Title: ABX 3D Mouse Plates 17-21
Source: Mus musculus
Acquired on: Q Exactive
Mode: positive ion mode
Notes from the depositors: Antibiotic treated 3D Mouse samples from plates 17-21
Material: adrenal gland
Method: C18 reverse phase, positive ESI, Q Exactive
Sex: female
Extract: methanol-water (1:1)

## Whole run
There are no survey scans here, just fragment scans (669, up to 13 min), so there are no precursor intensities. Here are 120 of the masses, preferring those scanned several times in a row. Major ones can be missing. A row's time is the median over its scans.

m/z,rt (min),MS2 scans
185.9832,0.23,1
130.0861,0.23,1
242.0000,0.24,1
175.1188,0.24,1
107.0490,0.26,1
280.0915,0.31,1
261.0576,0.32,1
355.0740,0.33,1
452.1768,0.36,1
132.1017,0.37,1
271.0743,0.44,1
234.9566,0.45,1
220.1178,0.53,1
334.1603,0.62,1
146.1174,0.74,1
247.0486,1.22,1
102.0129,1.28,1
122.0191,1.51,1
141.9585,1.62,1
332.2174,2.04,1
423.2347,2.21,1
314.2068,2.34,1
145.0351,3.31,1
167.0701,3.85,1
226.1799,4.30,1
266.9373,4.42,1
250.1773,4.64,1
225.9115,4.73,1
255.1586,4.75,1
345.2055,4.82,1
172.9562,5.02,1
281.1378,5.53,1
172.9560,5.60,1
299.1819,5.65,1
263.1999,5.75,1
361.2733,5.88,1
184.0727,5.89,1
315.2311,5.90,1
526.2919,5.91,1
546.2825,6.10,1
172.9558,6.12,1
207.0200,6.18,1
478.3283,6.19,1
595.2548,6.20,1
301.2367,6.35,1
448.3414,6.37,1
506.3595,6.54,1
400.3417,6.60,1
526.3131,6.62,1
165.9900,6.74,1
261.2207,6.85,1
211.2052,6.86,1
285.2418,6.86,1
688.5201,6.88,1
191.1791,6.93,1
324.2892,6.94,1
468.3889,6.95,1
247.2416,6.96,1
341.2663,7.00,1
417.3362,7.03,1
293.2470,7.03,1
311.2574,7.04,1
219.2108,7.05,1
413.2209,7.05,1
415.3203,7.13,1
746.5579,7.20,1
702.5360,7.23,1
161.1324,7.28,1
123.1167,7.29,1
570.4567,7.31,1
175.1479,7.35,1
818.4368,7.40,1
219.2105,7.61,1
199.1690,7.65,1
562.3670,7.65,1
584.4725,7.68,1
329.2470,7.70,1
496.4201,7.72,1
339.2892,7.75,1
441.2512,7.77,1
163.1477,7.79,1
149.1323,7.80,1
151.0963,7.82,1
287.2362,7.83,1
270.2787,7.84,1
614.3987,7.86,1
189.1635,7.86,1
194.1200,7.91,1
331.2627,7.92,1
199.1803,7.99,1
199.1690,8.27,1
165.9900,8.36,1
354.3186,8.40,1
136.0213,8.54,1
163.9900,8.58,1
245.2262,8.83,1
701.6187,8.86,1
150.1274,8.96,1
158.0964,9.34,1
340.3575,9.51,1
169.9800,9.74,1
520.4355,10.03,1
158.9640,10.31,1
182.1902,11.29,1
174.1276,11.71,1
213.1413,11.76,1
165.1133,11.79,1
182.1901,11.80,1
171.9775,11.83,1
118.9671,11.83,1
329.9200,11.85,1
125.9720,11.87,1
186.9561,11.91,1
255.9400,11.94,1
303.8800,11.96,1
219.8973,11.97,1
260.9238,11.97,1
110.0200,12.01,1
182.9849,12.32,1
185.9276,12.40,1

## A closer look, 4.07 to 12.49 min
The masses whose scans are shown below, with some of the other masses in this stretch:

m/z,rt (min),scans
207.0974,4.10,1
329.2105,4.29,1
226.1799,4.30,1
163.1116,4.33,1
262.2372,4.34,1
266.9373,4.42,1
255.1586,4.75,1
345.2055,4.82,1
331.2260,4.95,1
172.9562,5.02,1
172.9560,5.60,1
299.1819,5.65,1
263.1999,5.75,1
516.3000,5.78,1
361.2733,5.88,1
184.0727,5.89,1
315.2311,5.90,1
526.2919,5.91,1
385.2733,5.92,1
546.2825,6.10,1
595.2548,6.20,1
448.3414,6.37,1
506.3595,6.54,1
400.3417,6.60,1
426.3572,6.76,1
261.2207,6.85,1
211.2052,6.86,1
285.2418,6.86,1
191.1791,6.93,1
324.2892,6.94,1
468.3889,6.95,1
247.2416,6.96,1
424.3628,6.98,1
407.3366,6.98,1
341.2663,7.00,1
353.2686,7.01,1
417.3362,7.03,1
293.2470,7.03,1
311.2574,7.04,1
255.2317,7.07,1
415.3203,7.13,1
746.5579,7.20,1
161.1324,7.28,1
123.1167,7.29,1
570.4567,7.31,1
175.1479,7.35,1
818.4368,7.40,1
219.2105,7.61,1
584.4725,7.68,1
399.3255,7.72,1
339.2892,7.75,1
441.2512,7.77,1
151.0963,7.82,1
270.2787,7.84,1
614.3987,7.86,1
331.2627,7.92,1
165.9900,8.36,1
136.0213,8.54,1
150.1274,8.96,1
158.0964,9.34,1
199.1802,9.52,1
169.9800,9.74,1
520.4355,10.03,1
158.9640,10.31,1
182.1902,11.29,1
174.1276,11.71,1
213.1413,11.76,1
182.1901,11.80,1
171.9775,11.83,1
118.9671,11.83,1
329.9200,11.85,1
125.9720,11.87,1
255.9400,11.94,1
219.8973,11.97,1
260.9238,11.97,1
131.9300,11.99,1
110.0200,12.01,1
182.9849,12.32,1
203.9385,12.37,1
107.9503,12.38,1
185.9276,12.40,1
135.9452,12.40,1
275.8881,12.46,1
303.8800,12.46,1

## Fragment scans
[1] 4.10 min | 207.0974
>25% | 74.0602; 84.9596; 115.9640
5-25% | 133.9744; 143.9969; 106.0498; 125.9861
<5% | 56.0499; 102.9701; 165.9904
Assigned product ions: 106.0498 C3H8NO3+, 74.0602 C3H8NO+, 56.0499 C3H6N+. Ion C7H15N2O5+, likely [M+H]+ of C7H14N2O5; structure open. Some main peaks are unassigned, so the spectrum may be mixed.

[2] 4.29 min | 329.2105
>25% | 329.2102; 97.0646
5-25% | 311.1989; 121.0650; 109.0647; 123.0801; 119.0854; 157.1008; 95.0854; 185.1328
Assigned ions: 123.0801 C8H11O+, 121.0650 C8H9O+, 109.0647 C7H9O+, 97.0646 C6H9O+. Ion C21H29O3+, likely [M+H]+ of C21H28O3; structure open.
Candidates, with the chance of each: CC12CC(O)C3C(CCC4=CC(=O)CCC43C)C1CC=C2C=CO as [M+H]+ (0.06); Corticosterone, CC12CCC(=O)C=C1CCC1C2C(O)CC2(C)C(C(=O)CO)CCC12 as [M+H-H2O]+ (0.05); CC12CCC(=O)C=C1CCC1C2C=CC2(C)C(C(=O)CO)CCC12 as [M+H]+ (0.04); CC=C1C(=O)CC2C3CCC4=CC(=O)CCC4(C)C3C(O)CC12C as [M+H]+ (0.03); not listed (0.82)

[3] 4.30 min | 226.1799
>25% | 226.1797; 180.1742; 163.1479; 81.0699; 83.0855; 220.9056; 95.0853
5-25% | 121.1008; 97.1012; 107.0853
Ion formula C13H24NO2+; adduct and structure open.

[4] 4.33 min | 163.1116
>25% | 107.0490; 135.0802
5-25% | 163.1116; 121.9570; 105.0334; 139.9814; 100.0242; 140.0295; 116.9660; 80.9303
Ion formula C11H15O+; adduct and structure open.

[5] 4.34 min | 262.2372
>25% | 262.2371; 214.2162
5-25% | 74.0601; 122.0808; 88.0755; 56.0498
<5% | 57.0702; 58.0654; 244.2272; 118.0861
Assigned ions: 214.2162 C13H28NO+, 122.0808 C4H12NO3+, 88.0755 C4H10NO+, 74.0601 C3H8NO+, 57.0702 C4H9+, 56.0498 C3H6N+. Ion formula C14H32NO3+; adduct and structure open.

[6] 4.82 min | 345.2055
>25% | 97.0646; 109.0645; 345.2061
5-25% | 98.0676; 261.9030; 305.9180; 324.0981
Ion formula C21H29O4+; adduct and structure open. Class: Steroids and steroid derivatives.
Candidates for C21H28O4 [M+H]+, with the chance of each: CC12CCC(=O)C=C1CCC1C2CCC2(C)C(C(=O)C(=O)O)CCC12 (0.16); CC12CCC(=O)C=C1CCC1C2CCC2(C)C1CC1OCC(=O)C12O (0.14); CC(=O)OC1C(=O)CC2C3CCC4=CC(=O)CCC4(C)C3CCC12C (0.13); CC(=O)OC1CCC2C3CCC4=CC(=O)CCC4(C)C3CCC12C=O (0.06); CC(=O)C1(O)CC(=O)C2C3CCC4=CC(=O)CCC4(C)C3CCC21C (0.06); not listed (0.45)

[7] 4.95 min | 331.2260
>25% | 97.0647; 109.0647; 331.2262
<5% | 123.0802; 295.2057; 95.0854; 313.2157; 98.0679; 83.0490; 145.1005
C21H30O3, seen as [M+H]+. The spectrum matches 21-hydroxyprogesterone64-85-7, CC12CCC(=O)C=C1CCC1C2CCC2(C)C(C(=O)CO)CCC12 (MSI level 2). Compound class: Steroids and steroid derivatives.

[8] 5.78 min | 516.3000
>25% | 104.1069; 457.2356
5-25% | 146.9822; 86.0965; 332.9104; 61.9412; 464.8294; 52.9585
By mass alone: 104.1069 C5H14NO+, 86.0965 C5H12N+. Commonly read as 104.1069 (choline), though other structures fit. Tentative formulas, best first: C22H46NO12+, score 0.16.

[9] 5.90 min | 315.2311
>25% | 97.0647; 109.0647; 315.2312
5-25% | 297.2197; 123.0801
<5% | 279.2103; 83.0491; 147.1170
Neutral losses: H4O2 (two waters) to 279.2103. Level 2: progesterone | C21H30O2 | [M+H]+ | CC(=O)C1CCC2C3CCC4=CC(=O)CCC4(C)C3CCC12C Alternative with the same formula: CC(=O)C1CCC2C3CC=C4CC(=O)CCC4(C)C3CCC12C. (Lipids and lipid-like molecules / Steroids and steroid derivatives)

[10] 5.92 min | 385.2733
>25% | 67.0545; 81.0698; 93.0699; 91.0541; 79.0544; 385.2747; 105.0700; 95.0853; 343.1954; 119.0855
Ion formula C25H37O3+; adduct and structure open.

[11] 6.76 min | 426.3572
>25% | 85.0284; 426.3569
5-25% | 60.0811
Level 3: CAR 18:1 | C25H47NO4 | [M+H]+. The chain is known only by its carbons and double bonds.

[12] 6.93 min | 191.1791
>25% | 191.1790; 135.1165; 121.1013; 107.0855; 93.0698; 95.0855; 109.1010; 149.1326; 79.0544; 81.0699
Ion formula C14H23+; adduct and structure open.

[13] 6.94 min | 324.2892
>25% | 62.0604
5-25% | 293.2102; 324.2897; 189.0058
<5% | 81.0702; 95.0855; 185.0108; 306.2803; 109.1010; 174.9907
Assigned ions: 95.0855 C7H11+, 81.0702 C6H9+, 62.0604 C2H8NO+. Level 3: NAE 18:2 | C20H37NO2 | [M+H]+.

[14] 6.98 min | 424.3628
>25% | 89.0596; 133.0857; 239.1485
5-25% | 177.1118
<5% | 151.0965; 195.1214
[M+NH4]+ of C22H46O6; probably Laureth-5, CCCCCCCCCCCCOCCOCCOCCOCCOCCO or a near isomer. Class: Organooxygen compounds.
Candidates for C22H46O6 [M+NH4]+, with the chance of each: Laureth-5, CCCCCCCCCCCCOCCOCCOCCOCCOCCO (0.49); CCCCCCCCCCC(C)OCCOCCOCCOCCOCCO (0.17); CCCCCCCCCC(CC)OCCOCCOCCOCCOCCO (0.09); CCCCCCCC(CCCC)OCCOCCOCCOCCOCCO (0.04); not listed (0.21)

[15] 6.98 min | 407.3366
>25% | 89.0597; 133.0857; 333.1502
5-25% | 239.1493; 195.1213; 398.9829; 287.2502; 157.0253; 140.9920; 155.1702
Comes out with scan 14, and together they fit one molecule, C22H46O6, as [M+NH4]+ there and [M+H]+ here. So this ion is probably C22H47O6+.

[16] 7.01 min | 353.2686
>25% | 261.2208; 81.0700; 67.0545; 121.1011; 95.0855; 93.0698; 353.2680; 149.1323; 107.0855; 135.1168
A weak lead: MG 18:3, C21H36O4, [M+H]+.

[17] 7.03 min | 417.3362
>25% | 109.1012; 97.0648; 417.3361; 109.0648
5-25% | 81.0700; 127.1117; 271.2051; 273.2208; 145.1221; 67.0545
Ion C27H45O3+, likely [M+H]+ of C27H44O3; structure open. Class: Steroids and steroid derivatives.
Candidates for C27H44O3 [M+H]+, with the chance of each: 20,22-Dihydroxycholest-4-en-3-one, CC(C)CCC(O)C(C)(O)C1CCC2C3CCC4=CC(=O)CCC4(C)C3CCC21C (0.31); CC(C(O)CCC(C)(C)O)C1CCC2C3CCC4=CC(=O)CCC4(C)C3CCC12C (0.09); CC(C)CC(O)CC(C)(O)C1CCC2C3CCC4=CC(=O)CCC4(C)C3CCC21C (0.08); stachsterol, CC(C)(O)CCCC(C)(O)C1CCC2C3CCC4=CC(=O)CCC4(C)C3CCC21C (0.04); not listed (0.48)

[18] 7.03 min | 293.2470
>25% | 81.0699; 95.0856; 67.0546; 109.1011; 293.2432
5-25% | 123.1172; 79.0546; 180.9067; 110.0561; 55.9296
Ion formula C19H33O2+; adduct and structure open. Class: Fatty Acyls.

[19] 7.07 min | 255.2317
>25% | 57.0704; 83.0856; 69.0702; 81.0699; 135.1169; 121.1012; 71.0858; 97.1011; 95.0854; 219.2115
Ion formula C16H31O2+; adduct and structure open. Class: Fatty Acyls.

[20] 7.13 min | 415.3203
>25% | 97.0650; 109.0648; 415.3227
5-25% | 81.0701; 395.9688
Fragment formulas: 109.0648 C7H9O+, 97.0650 C6H9O+. Ion formula C27H43O3+; adduct and structure open. Class: Steroids and steroid derivatives.
Candidates for C27H42O3 [M+H]+, with the chance of each: CC(CO)CCCC(C)C1C(=O)CC2C3CCC4=CC(=O)CCC4(C)C3CCC21C (0.18); CCCCCCC(=O)OC1CCC2C3C(C)CC4=CC(=O)CCC4(C)C3CCC12C (0.10); Delta4-dafachronate, CC(CCCC(C)C1CCC2C3CCC4=CC(=O)CCC4(C)C3CCC12C)C(=O)O (0.09); COC(=O)CCCCC(C)C1CCC2C3CCC4=CC(=O)CCC4(C)C3CCC12C (0.07); CCCC(CCC)C(=O)OC1CCC2C3CCC4=CC(=O)CCC4(C)C3CCC12C (0.05); not listed (0.51)

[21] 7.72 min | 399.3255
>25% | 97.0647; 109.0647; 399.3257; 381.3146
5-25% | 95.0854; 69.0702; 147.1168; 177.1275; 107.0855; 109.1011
Ion C27H43O2+, likely [M+H]+ of C27H42O2; structure open. Class: Steroids and steroid derivatives.
Candidates for C27H42O2 [M+H]+, with the chance of each: 3-oxocholest-4-en-26-al, CC(C=O)CCCC(C)C1CCC2C3CCC4=CC(=O)CCC4(C)C3CCC12C (0.13); Cholest-4-ene-3,24-dione, CC(C)C(=O)CCC(C)C1CCC2C3CCC4=CC(=O)CCC4(C)C3CCC12C (0.07); C=CC(C)(C)C(O)C(C)C1CCC2C3CCC4=CC(=O)CCC4(C)C3CCC12C (0.04); C=CC(C)CC(O)C(C)C1CCC2C3CCC4=CC(=O)CCC4(C)C3CCC12C (0.04); not listed (0.72)

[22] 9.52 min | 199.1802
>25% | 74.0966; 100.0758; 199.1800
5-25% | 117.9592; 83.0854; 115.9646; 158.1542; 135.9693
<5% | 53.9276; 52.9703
Fragment formulas: 100.0758 C5H10NO+, 74.0966 C4H12N+. Ion C11H23N2O+, likely [M+H]+ of C11H22N2O; structure open. Class: Organic carbonic acids and derivatives.
Candidates for C11H22N2O [M+H]+, with the chance of each: 3-cyclohexyl-1,1-diethylurea, CCN(CC)C(=O)NC1CCCCC1 (0.35); not listed (0.65)

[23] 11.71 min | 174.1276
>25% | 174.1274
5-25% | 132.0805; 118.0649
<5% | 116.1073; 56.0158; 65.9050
Assigned ions: 132.0805 C9H10N+, 118.0649 C8H8N+. Ion C12H16N+, likely [M+H]+ of C12H15N; structure open.

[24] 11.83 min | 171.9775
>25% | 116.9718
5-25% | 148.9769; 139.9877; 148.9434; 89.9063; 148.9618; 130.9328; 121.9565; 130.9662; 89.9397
Reads as inorganic or metal-containing ion.

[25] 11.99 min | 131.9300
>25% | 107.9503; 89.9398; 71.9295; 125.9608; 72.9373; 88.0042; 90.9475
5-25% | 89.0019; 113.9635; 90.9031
Reads as inorganic or metal-containing ion.

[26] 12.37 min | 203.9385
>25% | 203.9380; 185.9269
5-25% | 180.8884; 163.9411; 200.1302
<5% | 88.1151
Mass differences fit H2O to 185.9269. Best ion formula, uncertain: C4H5Cl3NO2+.

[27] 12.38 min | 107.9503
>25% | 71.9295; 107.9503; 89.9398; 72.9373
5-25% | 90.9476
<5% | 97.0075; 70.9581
Reads as inorganic or metal-containing ion.

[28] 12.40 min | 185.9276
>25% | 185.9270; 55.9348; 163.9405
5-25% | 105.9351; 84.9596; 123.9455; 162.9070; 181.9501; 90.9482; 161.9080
Reads as inorganic or metal-containing ion.

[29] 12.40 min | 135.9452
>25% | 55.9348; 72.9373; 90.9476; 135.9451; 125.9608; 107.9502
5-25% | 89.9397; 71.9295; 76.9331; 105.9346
Reads as inorganic or metal-containing ion.

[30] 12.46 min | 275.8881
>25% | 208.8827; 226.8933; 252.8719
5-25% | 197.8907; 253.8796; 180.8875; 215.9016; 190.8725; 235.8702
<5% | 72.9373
Reads as inorganic or metal-containing ion.

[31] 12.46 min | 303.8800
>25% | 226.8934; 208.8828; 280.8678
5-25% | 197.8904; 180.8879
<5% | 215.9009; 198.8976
Reads as inorganic or metal-containing ion.

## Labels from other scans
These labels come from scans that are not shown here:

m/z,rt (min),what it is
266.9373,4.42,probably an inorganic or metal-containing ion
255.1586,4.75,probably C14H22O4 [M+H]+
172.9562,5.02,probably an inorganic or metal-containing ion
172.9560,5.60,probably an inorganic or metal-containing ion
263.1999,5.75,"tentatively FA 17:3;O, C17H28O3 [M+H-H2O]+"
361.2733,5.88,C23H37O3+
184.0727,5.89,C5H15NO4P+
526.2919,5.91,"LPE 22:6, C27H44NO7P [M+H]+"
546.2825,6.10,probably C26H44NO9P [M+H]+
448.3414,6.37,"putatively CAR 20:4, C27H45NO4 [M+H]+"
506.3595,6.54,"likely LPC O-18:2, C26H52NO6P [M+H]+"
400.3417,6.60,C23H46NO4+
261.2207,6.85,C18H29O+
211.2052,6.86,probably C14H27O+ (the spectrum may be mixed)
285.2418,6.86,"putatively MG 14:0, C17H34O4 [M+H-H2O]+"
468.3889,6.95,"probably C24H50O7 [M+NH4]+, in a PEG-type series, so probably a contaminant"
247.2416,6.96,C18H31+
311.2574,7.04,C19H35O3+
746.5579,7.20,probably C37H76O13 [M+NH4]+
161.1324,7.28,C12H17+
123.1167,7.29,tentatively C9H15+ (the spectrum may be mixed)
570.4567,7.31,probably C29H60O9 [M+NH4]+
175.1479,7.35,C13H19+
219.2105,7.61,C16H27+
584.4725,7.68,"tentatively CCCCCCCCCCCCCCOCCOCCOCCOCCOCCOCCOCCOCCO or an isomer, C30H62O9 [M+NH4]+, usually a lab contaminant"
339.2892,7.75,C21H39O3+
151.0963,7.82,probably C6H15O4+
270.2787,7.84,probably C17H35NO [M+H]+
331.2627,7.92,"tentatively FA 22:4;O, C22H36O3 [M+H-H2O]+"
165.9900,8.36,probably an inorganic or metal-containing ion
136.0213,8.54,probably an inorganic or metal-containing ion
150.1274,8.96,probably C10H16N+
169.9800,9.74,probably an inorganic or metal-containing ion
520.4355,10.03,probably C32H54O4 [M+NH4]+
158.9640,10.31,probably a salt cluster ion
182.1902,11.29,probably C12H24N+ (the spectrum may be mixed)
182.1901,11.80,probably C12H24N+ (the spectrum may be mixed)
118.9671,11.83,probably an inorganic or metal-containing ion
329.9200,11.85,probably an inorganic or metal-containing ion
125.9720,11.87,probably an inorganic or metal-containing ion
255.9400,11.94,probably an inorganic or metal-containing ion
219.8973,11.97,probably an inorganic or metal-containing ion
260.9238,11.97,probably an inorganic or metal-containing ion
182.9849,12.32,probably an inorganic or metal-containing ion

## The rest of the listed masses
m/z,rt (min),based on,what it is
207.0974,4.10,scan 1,probably C7H14N2O5 [M+H]+ (the spectrum may be mixed)
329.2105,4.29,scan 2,probably C21H28O3 [M+H]+
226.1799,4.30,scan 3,C13H24NO2+
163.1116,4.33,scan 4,C11H15O+
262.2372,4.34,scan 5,C14H32NO3+
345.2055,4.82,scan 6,C21H29O4+
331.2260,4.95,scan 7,"putatively 21-hydroxyprogesterone64-85-7, C21H30O3 [M+H]+"
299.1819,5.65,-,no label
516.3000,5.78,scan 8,no label
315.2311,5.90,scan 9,"putatively progesterone or an isomer, C21H30O2 [M+H]+"
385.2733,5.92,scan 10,C25H37O3+
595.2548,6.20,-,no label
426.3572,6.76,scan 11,"CAR 18:1, C25H47NO4 [M+H]+"
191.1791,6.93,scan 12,C14H23+
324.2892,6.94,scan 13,"NAE 18:2, C20H37NO2 [M+H]+"
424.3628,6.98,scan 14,"likely Laureth-5 or an isomer, C22H46O6 [M+NH4]+, usually a lab contaminant"
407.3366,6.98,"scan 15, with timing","probably [M+H]+ of the molecule that gives 424.3628 (likely Laureth-5 or an isomer), usually a lab contaminant"
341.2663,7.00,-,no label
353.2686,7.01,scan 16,"tentatively MG 18:3, C21H36O4 [M+H]+"
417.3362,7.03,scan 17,probably C27H44O3 [M+H]+
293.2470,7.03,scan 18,C19H33O2+
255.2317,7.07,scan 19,C16H31O2+
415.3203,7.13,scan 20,C27H43O3+
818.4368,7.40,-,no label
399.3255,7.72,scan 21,probably C27H42O2 [M+H]+
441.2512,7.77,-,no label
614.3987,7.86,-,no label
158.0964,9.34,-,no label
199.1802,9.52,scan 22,probably C11H22N2O [M+H]+
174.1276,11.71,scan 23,probably C12H15N [M+H]+
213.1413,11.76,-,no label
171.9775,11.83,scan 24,probably an inorganic or metal-containing ion
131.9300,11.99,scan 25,probably an inorganic or metal-containing ion
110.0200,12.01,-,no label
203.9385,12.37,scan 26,tentatively C4H5Cl3NO2+
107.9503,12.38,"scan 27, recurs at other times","probably an inorganic or metal-containing ion (perhaps background, or a peak's tail)"
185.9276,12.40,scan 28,probably an inorganic or metal-containing ion
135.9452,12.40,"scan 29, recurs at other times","probably an inorganic or metal-containing ion (perhaps background, or a peak's tail)"
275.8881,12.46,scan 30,probably an inorganic or metal-containing ion
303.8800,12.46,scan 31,probably an inorganic or metal-containing ion

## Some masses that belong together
- At 6.98 min, 2 masses probably come from one molecule, likely Laureth-5 or an isomer (C22H46O6), usually a lab contaminant: 424.3628 [M+NH4]+ and 407.3366 [M+H]+.